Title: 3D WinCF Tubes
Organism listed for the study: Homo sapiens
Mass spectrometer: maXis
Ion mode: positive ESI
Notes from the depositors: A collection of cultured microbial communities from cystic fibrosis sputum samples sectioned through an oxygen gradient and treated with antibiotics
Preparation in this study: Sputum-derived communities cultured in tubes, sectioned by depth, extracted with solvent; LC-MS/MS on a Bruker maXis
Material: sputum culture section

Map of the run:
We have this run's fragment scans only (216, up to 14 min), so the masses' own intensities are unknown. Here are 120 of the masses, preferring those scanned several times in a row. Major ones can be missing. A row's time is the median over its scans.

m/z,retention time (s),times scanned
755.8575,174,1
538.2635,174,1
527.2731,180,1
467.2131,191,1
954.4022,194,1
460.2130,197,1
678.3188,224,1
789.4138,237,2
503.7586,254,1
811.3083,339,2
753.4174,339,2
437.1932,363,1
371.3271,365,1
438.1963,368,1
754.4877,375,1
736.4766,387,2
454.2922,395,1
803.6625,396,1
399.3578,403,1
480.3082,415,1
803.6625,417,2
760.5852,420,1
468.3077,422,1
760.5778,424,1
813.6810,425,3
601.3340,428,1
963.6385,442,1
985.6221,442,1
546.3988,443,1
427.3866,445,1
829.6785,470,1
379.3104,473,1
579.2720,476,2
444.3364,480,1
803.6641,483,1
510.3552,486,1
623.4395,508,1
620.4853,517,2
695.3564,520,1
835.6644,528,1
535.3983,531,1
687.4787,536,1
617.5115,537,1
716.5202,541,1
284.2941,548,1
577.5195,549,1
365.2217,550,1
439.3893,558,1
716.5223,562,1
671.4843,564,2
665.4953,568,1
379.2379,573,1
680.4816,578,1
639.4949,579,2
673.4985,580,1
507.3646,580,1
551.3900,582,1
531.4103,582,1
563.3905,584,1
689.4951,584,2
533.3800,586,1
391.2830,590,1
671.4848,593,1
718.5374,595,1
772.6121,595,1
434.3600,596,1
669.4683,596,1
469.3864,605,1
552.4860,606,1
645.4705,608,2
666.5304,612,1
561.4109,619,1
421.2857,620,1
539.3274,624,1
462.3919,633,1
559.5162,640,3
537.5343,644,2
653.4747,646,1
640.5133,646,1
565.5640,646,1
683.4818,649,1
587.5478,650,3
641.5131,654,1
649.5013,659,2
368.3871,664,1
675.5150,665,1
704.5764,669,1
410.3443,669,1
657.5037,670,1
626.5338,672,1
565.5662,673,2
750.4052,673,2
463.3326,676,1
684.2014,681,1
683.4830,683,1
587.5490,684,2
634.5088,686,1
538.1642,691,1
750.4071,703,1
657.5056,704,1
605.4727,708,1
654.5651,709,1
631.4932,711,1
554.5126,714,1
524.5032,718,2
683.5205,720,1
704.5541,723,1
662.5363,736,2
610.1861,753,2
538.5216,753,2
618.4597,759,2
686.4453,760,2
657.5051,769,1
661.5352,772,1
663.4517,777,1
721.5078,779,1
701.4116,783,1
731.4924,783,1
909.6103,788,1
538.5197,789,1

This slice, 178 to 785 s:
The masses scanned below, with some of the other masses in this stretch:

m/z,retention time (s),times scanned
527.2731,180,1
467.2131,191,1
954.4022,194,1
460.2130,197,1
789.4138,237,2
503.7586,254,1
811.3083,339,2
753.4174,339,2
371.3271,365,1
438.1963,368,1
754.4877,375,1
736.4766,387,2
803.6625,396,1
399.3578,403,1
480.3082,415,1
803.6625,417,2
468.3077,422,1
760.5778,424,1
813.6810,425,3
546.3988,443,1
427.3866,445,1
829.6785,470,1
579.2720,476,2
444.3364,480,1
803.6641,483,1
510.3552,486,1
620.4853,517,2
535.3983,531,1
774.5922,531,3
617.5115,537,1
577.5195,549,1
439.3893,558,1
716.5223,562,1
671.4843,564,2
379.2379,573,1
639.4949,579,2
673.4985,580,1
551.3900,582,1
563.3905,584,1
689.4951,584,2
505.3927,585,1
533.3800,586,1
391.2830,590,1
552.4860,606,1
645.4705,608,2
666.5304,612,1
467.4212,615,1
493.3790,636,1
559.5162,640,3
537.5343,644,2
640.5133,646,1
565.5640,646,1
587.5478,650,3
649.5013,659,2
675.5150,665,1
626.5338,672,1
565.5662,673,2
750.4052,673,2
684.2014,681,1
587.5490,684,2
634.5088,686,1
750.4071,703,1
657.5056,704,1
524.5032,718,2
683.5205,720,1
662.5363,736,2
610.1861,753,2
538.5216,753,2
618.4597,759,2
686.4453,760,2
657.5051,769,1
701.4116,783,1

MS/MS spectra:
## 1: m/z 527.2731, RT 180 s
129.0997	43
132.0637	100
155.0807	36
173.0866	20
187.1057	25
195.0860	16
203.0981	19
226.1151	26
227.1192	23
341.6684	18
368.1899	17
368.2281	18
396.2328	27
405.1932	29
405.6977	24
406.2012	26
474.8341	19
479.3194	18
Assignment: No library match. Formula: undetermined. Low-mass fragments fit 132.0637 C5H10NO3+.

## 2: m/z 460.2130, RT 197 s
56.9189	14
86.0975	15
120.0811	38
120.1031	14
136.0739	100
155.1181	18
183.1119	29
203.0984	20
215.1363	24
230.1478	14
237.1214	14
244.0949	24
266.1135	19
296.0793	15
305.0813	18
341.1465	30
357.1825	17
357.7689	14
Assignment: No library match. Formula: undetermined. Low-mass fragments fit 120.0811 C8H10N+, 86.0975 C5H12N+. Often a marker: 120.0811 (phenylalanine immonium); isomers are possible.

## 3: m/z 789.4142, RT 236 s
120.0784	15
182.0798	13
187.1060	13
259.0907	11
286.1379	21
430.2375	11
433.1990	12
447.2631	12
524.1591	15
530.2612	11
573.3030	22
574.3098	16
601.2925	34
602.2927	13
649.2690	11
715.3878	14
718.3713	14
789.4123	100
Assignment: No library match. Formula: undetermined.

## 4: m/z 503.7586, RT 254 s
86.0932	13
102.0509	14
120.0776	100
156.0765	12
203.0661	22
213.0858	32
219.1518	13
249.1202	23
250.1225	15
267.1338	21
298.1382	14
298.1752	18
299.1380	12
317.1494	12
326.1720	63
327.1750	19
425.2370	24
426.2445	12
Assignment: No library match. Formula: undetermined.

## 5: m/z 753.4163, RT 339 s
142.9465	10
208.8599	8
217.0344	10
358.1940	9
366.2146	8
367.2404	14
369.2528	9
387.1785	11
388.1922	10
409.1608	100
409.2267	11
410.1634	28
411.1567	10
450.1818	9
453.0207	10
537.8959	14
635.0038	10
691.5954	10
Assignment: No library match. Formula: undetermined.

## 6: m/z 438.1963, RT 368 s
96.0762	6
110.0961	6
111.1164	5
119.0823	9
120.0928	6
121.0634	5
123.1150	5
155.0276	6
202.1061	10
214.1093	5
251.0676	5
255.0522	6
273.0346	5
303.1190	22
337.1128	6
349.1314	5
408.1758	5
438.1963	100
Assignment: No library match. Formula: undetermined. Low-mass fragments fit 111.1164 C8H15+, 110.0961 C7H12N+.

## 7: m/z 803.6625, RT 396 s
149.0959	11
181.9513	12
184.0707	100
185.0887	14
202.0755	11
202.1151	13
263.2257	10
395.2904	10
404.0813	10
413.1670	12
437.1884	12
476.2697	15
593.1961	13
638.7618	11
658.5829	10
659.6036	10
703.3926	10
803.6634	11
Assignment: Best ion formula, uncertain: C45H92N2O7P+. This scan alone may not settle the call.

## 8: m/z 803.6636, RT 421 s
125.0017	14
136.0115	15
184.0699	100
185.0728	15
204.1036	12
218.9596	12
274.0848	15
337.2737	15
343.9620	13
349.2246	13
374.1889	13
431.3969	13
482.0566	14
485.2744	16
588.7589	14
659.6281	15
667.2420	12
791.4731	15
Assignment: Best ion formula, uncertain: C45H92N2O7P+.

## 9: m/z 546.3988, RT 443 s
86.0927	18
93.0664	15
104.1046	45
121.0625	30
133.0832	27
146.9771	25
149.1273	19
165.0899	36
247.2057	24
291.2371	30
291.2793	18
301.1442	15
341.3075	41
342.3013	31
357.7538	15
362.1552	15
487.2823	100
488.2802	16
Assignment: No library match. Formula: undetermined. Low-mass fragments fit 149.1273 C6H17N2O2+.

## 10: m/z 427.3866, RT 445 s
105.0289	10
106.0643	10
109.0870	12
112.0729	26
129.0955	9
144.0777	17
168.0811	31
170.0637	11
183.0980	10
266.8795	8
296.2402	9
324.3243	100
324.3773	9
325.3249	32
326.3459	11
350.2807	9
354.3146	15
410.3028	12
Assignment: Likely formula C25H50N2O3 ([M+H]+, ion C25H51N2O3+). This scan alone may not settle the call. Confidence 0.73.
Possible structures for C25H50N2O3 [M+H]+ (probability): 0.31 carboxymethyl-dimethyl-[3-(octadecanoylamino)propyl]azanium, CCCCCCCCCCCCCCCCCC(=O)NCCC[N+](C)(C)CC(=O)[O-]; 0.07 CC(C)CCCCCCCCCCCCCCC(=O)NCCC[N+](C)(C)CC(=O)[O-]; 0.62 something else
Annotated peaks: 324.3243 C21H42NO+; 106.0643 C7H8N+; 105.0289 C2H5N2O3+

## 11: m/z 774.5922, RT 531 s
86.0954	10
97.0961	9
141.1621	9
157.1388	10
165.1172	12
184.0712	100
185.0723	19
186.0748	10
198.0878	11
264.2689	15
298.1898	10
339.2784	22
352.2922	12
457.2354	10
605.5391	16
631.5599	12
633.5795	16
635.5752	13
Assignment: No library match. Formula: undetermined. Low-mass fragments fit 141.1621 C10H21+, 86.0954 C5H12N+.

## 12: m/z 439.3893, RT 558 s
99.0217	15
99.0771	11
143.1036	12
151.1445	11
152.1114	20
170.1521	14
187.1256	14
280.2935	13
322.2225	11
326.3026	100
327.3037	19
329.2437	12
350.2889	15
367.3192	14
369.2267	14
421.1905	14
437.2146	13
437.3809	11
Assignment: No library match. Tentative formulas, best first: C26H51N2O3+ 0.16.

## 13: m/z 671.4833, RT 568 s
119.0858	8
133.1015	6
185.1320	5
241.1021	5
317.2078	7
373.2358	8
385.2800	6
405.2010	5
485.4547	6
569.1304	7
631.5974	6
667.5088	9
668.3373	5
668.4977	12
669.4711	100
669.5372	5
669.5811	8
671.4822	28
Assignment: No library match. Formula: undetermined. Low-mass fragments fit 133.1015 C10H13+, 119.0858 C9H11+.

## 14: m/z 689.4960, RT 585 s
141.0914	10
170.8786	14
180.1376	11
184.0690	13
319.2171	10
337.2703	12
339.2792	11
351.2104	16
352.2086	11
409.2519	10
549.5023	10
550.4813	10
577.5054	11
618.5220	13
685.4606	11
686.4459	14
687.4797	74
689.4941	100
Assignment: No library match. Formula: undetermined. Low-mass fragments fit 141.0914 C8H13O2+.

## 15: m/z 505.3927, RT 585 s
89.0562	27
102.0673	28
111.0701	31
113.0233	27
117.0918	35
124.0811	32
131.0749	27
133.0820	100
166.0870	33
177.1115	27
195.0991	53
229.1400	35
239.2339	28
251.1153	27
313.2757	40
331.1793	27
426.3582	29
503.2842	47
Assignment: Best ion formula, uncertain: C31H53O5+. This scan alone may not settle the call. Much of the strong signal is not assigned to this ion.

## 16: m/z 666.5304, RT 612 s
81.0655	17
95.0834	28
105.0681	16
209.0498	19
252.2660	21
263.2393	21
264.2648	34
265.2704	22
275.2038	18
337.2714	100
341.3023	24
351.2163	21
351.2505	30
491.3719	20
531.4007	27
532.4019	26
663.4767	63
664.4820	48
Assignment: Best ion formula, uncertain: C39H72NO7+.

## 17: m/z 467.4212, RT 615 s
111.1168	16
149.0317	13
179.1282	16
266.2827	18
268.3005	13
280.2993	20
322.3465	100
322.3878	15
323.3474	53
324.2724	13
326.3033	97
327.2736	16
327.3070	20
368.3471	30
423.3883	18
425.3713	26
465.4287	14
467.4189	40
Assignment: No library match. Formula: undetermined. Mass differences fit C3H6 to 425.3713. Low-mass fragments fit 111.1168 C8H15+.

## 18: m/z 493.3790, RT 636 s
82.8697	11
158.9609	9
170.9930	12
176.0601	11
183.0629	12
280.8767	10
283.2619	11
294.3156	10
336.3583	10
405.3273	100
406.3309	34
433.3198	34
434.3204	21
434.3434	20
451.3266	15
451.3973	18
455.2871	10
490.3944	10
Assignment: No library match. Tentative formulas, best first: C32H49N2O2+ 0.19.

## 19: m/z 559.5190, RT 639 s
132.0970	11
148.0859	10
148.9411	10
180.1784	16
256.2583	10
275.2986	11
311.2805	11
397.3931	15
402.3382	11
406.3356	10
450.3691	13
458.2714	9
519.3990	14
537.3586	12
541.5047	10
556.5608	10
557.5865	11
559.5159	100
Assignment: Best ion formula, uncertain: C34H68N2NaO2+. Another ion of the same compound would help confirm this.

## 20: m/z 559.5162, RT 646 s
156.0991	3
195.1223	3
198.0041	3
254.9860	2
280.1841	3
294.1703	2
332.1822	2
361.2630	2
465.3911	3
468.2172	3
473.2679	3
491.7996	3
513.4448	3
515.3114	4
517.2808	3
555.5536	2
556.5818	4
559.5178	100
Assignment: Best ion formula, uncertain: C34H68N2NaO2+. Another ion of the same compound would help confirm this.

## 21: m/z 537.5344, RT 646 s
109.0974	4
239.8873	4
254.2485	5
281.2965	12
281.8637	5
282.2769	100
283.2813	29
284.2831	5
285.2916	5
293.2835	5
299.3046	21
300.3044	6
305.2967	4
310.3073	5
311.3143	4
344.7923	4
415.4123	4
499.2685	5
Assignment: Likely formula C34H68N2O2 ([M+H]+, ion C34H69N2O2+). This scan alone may not settle the call. Confidence 0.70.
Possible structures for C34H68N2O2 [M+H]+ (probability): 0.24 N-[2-(hexadecanoylamino)ethyl]hexadecanamide, CCCCCCCCCCCCCCCC(=O)NCCNC(=O)CCCCCCCCCCCCCCC; 0.03 2-hexyl-N-[2-(2-hexyldecanoylamino)ethyl]decanamide, CCCCCCCCC(CCCCCC)C(=O)NCCNC(=O)C(CCCCCC)CCCCCCCC; 0.73 something else
Annotated peaks: 310.3073 C20H40NO+; 299.3046 C18H39N2O+; 293.2835 C20H37O+; 282.2769 C18H36NO+; 281.2965 C18H37N2+; 254.2485 C16H32NO+

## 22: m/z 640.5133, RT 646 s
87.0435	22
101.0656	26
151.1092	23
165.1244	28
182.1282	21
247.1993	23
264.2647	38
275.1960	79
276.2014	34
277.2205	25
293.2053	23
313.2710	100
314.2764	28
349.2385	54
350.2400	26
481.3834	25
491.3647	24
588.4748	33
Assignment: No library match. Formula: undetermined. Low-mass fragments fit 87.0435 C4H7O2+.

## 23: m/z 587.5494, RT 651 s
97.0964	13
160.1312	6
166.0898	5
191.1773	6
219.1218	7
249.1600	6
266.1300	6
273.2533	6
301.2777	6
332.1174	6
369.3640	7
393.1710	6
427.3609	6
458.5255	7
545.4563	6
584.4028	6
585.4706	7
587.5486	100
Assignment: Best ion formula, uncertain: C36H72N2NaO2+. Another ion of the same compound would help confirm this.

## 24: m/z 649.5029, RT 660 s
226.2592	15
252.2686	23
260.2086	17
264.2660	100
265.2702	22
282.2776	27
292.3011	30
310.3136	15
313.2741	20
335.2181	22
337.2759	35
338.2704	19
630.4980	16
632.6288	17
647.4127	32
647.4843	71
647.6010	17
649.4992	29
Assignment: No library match. Formula: undetermined.

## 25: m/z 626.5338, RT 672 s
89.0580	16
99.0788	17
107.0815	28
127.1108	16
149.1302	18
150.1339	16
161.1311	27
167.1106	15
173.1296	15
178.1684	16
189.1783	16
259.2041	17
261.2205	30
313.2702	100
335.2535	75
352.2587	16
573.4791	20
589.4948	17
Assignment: Best ion formula, uncertain: C37H72NO6+. Much of the strong signal is not assigned to this ion.

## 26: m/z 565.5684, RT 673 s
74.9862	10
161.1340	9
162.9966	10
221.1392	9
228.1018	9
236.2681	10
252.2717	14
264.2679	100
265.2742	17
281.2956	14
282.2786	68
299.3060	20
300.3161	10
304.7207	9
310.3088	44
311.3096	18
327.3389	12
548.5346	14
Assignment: Tentatively N-[2-(hexadecanoylamino)ethyl]octadecanamide, CCCCCCCCCCCCCCCCCC(=O)NCCNC(=O)CCCCCCCCCCCCCCC or a related isomer (C36H72N2O2, [M+H]+). This scan alone may not settle the call. Confidence 0.59.
Annotated peaks: 548.5346 C36H70NO2+; 310.3088 C20H40NO+; 299.3060 C18H39N2O+; 282.2786 C18H36NO+; 281.2956 C18H37N2+; 264.2679 C18H34N+

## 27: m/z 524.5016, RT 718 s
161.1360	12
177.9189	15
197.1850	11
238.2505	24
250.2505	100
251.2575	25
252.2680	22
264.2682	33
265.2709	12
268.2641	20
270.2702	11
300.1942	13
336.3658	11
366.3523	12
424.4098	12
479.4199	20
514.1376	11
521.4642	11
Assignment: Best ion formula, uncertain: C33H66NO3+. Confidence 0.60.
Annotated peaks: 424.4098 C27H54NO2+; 268.2641 C17H34NO+; 264.2682 C18H34N+; 252.2680 C17H34N+; 250.2505 C17H32N+; 238.2505 C16H32N+

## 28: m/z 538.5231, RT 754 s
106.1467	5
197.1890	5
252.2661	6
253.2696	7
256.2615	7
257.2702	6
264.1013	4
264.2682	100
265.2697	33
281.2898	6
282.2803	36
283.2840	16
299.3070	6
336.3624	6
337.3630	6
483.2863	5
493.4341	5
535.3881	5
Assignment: Likely the lipid Cer 34:1;O2 (C34H67NO3, [M+H]+). Confidence 0.72.
Annotated peaks: 336.3624 C23H46N+; 282.2803 C18H36NO+; 264.2682 C18H34N+; 256.2615 C16H34NO+; 252.2661 C17H34N+; 197.1890 C13H25O+

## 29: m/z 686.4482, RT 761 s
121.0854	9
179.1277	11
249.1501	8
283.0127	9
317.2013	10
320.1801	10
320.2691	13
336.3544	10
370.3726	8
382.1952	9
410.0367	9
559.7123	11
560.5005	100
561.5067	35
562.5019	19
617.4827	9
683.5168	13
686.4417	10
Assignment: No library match. Tentative formulas, best first: C35H70KNO7P+ 0.10. Low-mass fragments fit 121.0854 C5H13O3+.

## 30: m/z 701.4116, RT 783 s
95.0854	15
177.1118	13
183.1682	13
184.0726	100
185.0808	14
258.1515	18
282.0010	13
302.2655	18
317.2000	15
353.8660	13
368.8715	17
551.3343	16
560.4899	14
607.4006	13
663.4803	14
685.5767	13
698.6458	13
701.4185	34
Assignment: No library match. Formula: undetermined. Low-mass fragments fit 95.0854 C7H11+.

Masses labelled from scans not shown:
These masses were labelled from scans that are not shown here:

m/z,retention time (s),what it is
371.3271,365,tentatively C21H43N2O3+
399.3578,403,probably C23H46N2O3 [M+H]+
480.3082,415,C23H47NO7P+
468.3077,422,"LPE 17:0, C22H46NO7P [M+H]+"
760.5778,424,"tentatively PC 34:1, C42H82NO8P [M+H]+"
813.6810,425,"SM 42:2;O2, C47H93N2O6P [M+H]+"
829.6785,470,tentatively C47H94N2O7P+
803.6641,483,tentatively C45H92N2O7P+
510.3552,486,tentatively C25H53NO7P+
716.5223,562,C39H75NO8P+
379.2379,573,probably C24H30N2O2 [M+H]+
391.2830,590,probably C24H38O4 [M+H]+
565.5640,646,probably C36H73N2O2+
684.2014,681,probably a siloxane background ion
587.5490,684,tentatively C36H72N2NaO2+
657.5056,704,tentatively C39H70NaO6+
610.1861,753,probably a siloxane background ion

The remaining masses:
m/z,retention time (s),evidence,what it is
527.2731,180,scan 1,unknown
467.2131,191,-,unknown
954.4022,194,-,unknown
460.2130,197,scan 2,unknown
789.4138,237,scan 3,unknown
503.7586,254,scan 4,unknown
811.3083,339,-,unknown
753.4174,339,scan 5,unknown
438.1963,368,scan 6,unknown
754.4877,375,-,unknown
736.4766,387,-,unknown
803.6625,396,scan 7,tentatively C45H92N2O7P+
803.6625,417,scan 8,tentatively C45H92N2O7P+
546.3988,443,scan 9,unknown
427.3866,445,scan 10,probably C25H50N2O3 [M+H]+
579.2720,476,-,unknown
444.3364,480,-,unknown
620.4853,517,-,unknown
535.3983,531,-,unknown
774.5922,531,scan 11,unknown
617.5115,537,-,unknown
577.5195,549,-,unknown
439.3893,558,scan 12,unknown
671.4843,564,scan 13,unknown
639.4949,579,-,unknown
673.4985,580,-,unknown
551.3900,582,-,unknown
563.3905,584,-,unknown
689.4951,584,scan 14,unknown
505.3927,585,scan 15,tentatively C31H53O5+ (the spectrum may be mixed)
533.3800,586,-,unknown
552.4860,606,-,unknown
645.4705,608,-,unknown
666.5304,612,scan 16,tentatively C39H72NO7+
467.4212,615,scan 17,unknown
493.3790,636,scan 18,unknown
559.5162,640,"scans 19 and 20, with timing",probably [M+Na]+ of the molecule that gives 537.5343 (C34H68N2O2)
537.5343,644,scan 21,probably C34H68N2O2 [M+H]+
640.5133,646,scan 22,unknown
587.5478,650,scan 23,tentatively C36H72N2NaO2+
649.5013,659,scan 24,unknown
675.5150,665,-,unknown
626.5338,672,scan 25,tentatively C37H72NO6+ (the spectrum may be mixed)
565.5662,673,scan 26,"tentatively N-[2-(hexadecanoylamino)ethyl]octadecanamide or an isomer, C36H72N2O2 [M+H]+, usually a lab contaminant"
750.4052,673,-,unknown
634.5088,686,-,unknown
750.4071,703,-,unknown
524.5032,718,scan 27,tentatively C33H66NO3+
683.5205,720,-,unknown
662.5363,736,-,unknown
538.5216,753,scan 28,"likely Cer 34:1;O2, C34H67NO3 [M+H]+"
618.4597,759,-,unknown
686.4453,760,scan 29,unknown
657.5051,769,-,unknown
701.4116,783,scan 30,unknown

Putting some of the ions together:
- At 644 s, 2 masses probably come from one molecule, C34H68N2O2: 537.5343 [M+H]+ and 559.5162 [M+Na]+.